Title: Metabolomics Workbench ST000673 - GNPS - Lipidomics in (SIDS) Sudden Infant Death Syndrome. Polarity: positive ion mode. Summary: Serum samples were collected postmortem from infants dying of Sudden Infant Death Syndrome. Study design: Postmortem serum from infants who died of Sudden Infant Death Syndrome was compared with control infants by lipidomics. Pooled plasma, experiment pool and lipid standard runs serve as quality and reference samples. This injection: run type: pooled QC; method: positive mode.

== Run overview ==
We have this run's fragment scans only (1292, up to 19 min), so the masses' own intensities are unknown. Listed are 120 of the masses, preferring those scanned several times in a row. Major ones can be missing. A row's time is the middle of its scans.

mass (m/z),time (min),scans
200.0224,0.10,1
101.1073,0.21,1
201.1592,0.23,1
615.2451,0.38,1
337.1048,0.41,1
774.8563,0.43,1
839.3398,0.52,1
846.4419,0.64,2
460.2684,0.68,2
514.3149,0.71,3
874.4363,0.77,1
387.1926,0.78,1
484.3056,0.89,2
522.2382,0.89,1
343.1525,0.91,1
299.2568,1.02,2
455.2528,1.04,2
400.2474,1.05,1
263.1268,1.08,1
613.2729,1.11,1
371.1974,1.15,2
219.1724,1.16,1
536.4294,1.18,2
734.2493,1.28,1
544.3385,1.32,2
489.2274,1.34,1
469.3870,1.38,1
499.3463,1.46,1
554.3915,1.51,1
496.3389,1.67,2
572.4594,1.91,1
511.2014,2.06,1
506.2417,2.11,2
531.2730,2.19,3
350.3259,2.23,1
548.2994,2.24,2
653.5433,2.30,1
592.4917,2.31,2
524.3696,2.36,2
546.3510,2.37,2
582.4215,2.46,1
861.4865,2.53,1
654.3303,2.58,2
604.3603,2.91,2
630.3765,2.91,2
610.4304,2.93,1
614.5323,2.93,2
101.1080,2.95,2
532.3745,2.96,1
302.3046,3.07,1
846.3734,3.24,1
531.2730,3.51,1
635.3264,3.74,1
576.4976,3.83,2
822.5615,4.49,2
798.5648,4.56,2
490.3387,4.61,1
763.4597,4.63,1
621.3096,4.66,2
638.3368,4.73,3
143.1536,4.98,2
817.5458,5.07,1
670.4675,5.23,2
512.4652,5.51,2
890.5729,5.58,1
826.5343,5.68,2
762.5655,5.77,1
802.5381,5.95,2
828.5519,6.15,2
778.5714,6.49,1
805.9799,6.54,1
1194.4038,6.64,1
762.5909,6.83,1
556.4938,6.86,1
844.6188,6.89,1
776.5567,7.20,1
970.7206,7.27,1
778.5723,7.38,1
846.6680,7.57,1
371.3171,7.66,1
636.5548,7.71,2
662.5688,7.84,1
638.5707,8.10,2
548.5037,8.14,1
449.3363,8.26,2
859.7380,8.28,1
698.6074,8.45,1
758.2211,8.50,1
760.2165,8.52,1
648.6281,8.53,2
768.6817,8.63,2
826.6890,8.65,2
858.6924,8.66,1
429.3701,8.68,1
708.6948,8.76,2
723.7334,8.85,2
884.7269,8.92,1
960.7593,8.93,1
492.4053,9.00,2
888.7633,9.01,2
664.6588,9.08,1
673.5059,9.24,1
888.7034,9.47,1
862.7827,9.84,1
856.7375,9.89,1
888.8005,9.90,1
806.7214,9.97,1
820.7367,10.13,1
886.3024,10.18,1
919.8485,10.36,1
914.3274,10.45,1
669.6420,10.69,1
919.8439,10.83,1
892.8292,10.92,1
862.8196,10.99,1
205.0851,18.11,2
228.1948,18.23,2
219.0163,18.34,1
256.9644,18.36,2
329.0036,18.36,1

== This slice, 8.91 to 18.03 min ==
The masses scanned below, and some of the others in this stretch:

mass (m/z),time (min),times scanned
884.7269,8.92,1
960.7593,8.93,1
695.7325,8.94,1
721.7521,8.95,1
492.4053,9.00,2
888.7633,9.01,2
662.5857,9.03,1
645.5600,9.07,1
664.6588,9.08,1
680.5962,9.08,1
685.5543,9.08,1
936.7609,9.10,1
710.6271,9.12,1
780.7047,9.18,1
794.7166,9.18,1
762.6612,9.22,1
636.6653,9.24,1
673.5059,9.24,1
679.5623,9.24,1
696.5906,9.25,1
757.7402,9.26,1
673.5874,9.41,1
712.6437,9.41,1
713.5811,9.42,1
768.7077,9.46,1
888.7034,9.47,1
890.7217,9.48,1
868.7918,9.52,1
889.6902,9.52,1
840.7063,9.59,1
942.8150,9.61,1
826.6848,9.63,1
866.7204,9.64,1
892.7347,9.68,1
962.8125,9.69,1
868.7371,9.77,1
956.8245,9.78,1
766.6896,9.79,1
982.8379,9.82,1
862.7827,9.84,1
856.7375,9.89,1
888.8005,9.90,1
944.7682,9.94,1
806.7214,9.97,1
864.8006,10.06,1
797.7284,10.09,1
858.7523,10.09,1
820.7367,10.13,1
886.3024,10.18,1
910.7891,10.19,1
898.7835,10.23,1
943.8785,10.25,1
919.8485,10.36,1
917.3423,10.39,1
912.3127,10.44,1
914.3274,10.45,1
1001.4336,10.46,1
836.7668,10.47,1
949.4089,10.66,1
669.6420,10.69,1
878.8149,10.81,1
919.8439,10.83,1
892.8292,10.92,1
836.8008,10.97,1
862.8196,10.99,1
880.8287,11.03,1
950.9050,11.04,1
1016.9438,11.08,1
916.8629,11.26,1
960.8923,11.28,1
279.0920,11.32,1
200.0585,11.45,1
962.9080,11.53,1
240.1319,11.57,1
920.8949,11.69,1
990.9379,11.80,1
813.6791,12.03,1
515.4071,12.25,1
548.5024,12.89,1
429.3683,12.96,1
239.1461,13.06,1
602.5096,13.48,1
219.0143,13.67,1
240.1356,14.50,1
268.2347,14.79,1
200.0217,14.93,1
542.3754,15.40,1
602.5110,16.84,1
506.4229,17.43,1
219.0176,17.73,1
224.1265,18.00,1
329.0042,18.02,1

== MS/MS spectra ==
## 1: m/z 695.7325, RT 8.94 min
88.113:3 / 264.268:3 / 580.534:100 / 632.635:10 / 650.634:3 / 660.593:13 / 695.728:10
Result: Reads as inorganic or metal-containing ion.

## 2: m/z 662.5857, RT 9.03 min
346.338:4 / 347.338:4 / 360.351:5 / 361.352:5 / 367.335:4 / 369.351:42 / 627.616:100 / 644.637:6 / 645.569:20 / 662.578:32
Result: Best ion formula, uncertain: C45H76NO2+. Another ion of the same compound would help confirm this. Some main peaks are unassigned, so the spectrum may be mixed.

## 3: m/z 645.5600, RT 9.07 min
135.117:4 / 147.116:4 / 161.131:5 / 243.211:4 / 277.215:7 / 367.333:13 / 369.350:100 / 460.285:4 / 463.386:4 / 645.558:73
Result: Tentatively the lipid CE 18:4 (C45H72O2, [M+H]+).
Peaks: 135.117: C10H15+; 243.211: C18H27+; 277.215: C18H29O2+; 369.350: C27H45+; 645.558: precursor

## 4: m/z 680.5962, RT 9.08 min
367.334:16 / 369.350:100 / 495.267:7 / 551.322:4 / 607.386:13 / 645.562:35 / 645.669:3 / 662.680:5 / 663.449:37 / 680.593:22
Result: Best ion formula, uncertain: C45H78NO3+. Another ion of the same compound would help confirm this.
Peaks: 367.334: C27H43+; 369.350: C27H45+; 645.562: C45H73O2+; 680.593: precursor

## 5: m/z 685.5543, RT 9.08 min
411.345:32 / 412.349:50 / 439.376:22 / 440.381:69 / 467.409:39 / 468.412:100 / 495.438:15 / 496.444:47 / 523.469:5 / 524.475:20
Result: Best ion formula, uncertain: C45H74NaO3+. Another ion of the same compound would help confirm this. Some main peaks are unassigned, so the spectrum may be mixed.

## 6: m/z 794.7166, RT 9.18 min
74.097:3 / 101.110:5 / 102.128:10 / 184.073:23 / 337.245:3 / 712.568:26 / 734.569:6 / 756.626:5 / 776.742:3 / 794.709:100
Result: Low-mass fragments fit 102.128 C6H16N+, 74.097 C4H12N+. No formula scored well. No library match.

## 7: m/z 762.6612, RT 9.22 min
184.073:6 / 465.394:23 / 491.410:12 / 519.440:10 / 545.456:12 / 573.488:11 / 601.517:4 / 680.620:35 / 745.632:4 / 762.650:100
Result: Best ion formula, uncertain: C47H88NO6+. This scan alone may not settle the call.
Peaks: 465.394: C29H53O4+; 491.410: C31H55O4+; 519.440: C33H59O4+; 545.456: C35H61O4+; 573.488: C37H65O4+; 601.517: C39H69O4+; 680.620: C42H82NO5+; 745.632: C47H85O6+

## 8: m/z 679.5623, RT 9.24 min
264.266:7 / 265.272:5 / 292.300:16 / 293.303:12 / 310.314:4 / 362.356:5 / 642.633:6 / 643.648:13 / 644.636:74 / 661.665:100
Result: Best ion formula, uncertain: C45H75O4+. Another ion of the same compound would help confirm this.

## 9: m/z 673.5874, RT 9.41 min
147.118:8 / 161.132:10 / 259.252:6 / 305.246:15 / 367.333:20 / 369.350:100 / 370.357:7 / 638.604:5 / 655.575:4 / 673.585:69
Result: Low-mass fragments fit 161.132 C12H17+. Ranked ion formulas (unconfirmed): C42H77N2O4+ 0.32. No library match.

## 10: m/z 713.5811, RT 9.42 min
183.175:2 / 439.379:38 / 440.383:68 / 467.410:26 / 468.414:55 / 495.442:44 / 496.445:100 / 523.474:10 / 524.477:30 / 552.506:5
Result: Best ion formula, uncertain: C47H78NaO3+. Another ion of the same compound would help confirm this. Some main peaks are unassigned, so the spectrum may be mixed.

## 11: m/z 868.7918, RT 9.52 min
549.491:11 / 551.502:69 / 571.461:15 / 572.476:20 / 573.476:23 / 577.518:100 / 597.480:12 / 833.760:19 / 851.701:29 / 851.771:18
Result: Best ion formula, uncertain: C53H106NO7+.

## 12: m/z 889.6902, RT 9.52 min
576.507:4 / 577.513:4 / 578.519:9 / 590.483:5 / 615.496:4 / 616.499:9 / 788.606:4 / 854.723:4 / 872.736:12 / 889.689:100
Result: The ion is C55H94NaO7+. Another ion of the same compound would help confirm this.

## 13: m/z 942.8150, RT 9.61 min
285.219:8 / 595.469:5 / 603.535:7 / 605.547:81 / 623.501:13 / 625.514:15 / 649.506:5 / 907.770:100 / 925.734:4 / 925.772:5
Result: Best ion formula, uncertain: C59H108NO7+.
Peaks: 603.535: C39H71O4+; 605.547: C39H73O4+; 649.506: C39H69O7+; 907.770: C59H103O6+

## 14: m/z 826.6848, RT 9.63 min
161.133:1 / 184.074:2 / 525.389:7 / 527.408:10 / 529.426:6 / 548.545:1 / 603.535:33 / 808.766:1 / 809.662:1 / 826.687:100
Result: Best ion formula, uncertain: C52H92NO6+.
Peaks: 527.408: C34H55O4+; 529.426: C34H57O4+; 603.535: C39H71O4+; 826.687: precursor

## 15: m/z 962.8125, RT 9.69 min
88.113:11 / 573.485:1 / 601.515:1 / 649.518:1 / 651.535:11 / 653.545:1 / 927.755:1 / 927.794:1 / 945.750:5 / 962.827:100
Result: Best ion formula, uncertain: C62H108NO6+. This scan alone may not settle the call.

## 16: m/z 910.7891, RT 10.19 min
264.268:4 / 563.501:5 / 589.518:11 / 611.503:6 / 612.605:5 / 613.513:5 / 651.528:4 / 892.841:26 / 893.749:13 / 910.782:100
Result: The ion is C58H104NO6+.

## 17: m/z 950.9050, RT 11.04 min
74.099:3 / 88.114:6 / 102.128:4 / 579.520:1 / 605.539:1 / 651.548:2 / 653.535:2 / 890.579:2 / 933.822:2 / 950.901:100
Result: Low-mass fragments fit 102.128 C6H16N+. No formula scored well. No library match.

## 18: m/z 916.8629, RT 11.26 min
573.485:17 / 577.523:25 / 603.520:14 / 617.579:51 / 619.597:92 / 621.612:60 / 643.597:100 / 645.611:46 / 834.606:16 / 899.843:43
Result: Best ion formula, uncertain: C59H114NO5+. This scan alone may not settle the call.

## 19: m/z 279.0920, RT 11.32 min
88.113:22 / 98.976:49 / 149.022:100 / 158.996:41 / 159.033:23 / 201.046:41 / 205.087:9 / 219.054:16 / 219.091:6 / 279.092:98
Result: The ion is C18H16OP+. Some main peaks are unassigned, so the spectrum may be mixed.

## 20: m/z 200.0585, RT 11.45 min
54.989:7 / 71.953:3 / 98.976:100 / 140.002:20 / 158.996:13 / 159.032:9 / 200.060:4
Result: Reads as calcium adduct ion (CaC7H14NO3+).

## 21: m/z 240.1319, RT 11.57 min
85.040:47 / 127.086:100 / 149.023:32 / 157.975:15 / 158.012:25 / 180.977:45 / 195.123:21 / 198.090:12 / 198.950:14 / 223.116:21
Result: Low-mass fragments fit 85.040 C3H5N2O+. No formula scored well. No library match.

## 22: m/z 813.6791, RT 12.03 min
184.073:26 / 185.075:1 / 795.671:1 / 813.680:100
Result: Probably SM 42:2;O2, C47H93N2O6P, as [M+H]+.
Peaks: 184.073: C5H15NO4P+; 813.680: precursor

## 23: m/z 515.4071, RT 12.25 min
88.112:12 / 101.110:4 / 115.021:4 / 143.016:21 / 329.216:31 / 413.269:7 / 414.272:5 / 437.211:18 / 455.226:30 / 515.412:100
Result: Low-mass fragments fit 88.112 C5H14N+. No formula scored well. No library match.

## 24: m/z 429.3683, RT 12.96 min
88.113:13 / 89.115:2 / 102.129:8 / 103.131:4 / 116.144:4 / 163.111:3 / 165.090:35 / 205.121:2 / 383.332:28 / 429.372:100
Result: Low-mass fragments fit 116.144 C7H18N+, 102.129 C6H16N+. No formula scored well. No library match.

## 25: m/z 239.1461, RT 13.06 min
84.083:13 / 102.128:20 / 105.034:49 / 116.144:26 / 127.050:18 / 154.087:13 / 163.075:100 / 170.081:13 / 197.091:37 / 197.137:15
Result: Mass differences fit C2H2O to 197.137. Low-mass fragments fit 102.128 C6H16N+. No formula scored well. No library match.

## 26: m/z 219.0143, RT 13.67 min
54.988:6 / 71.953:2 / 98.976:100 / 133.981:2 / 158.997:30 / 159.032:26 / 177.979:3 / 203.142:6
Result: Reads as calcium adduct ion (CaC4H9N3O5+).

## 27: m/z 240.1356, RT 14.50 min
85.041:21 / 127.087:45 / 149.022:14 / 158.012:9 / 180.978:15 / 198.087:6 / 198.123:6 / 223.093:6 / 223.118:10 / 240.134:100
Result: Low-mass fragments fit 127.087 C6H11N2O+. No formula scored well. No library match.

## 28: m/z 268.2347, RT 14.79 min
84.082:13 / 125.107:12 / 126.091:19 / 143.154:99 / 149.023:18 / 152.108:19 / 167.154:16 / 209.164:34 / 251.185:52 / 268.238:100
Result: Low-mass fragments fit 143.154 C8H19N2+. No formula scored well. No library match.

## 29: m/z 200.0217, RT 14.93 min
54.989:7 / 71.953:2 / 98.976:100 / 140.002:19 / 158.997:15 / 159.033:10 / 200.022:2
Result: Reads as calcium adduct ion (CaC6H10NO4+).

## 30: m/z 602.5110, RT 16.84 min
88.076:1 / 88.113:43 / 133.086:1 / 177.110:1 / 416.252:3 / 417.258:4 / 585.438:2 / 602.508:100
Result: Low-mass fragments fit 88.113 C5H14N+. Ranked ion formulas (unconfirmed): C38H68NO4+ 0.36. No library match.

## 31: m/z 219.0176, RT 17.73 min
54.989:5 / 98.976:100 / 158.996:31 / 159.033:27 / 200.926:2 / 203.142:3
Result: Reads as metal adduct ion.

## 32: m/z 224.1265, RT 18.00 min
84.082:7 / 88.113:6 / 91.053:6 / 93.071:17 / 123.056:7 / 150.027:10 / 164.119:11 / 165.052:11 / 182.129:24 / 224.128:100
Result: Best ion formula, uncertain: C12H18NO3+.

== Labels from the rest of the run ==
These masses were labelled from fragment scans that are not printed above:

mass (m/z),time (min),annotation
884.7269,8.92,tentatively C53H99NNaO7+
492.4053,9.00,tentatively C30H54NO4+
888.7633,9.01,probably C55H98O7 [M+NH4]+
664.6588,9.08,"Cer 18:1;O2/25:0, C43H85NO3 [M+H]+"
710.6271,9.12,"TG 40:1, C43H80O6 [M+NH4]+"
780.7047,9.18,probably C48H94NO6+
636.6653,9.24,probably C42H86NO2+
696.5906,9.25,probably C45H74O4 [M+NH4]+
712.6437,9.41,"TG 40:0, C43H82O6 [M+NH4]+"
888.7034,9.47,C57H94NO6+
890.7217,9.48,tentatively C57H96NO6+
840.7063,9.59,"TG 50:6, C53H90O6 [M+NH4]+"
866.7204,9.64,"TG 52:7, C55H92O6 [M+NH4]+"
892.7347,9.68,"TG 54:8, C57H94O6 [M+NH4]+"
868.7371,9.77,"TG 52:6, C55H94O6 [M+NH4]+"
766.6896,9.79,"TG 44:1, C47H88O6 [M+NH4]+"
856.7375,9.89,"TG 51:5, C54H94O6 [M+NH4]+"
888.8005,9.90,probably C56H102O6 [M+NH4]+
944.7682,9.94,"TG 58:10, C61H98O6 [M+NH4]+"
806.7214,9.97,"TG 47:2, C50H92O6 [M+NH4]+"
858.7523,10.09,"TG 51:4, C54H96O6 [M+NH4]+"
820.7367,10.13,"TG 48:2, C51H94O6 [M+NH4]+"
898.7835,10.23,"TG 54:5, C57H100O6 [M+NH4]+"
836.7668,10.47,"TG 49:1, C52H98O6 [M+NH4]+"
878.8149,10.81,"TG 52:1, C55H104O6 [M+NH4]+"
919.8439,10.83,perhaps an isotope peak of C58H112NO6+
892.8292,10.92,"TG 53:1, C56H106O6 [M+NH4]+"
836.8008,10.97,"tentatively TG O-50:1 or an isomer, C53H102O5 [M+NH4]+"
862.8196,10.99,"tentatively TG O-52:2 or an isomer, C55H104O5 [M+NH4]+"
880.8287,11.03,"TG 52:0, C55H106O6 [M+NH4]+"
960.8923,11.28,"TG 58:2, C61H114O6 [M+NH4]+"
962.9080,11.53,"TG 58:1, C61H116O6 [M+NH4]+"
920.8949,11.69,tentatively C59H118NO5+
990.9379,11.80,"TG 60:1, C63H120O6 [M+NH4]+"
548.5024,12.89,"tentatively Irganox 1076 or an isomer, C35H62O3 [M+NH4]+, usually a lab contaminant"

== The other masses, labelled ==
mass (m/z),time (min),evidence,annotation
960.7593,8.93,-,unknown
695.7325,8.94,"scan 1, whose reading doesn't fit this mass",unknown
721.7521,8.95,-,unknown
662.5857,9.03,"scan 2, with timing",probably [M+NH4]+ of the molecule that gives 645.5600 (tentatively CE 18:4)
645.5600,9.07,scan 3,"tentatively CE 18:4, C45H72O2 [M+H]+"
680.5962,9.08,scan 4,tentatively C45H78NO3+
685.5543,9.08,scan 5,tentatively C45H74NaO3+ (the spectrum may be mixed)
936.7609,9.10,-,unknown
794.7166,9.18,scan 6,unknown
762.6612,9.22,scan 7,tentatively C47H88NO6+
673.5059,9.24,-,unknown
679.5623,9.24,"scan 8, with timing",probably [M+H]+ of the molecule that gives 696.5906 (C45H74O4)
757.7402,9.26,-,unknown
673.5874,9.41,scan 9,unknown
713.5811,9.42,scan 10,tentatively C47H78NaO3+ (the spectrum may be mixed)
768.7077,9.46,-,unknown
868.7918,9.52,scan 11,tentatively C53H106NO7+
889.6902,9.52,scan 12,probably C55H94NaO7+
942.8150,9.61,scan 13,tentatively C59H108NO7+
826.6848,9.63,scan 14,tentatively C52H92NO6+
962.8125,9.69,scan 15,tentatively C62H108NO6+
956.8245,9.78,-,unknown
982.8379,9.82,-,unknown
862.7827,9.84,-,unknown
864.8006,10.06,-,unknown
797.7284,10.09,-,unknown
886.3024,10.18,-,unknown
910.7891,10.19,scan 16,probably C58H104NO6+
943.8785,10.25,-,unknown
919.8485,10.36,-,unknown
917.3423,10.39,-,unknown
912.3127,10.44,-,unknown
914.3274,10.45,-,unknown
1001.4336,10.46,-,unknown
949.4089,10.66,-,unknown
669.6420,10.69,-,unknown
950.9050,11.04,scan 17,unknown
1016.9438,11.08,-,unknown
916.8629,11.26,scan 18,tentatively C59H114NO5+
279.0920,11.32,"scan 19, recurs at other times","probably C18H16OP+ (the spectrum may be mixed) (perhaps background, or a peak's tail)"
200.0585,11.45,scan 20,probably a calcium adduct ion
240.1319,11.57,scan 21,unknown
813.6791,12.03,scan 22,"likely SM 42:2;O2, C47H93N2O6P [M+H]+"
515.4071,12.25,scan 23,unknown
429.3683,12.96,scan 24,unknown
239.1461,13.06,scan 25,unknown
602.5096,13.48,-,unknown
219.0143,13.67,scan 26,probably a calcium adduct ion
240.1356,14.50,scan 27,unknown
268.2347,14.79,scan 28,unknown
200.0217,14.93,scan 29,probably a calcium adduct ion
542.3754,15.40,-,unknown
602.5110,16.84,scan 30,unknown
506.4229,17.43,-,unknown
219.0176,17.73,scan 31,probably a metal adduct ion
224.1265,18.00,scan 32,tentatively C12H18NO3+
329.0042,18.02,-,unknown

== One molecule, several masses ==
- At 9.07 min, 2 masses probably come from one molecule, tentatively CE 18:4 (C45H72O2): 645.5600 [M+H]+ and 662.5857 [M+NH4]+.
- At 9.25 min, 2 masses probably come from one molecule, C45H74O4: 696.5906 [M+NH4]+ and 679.5623 [M+H]+.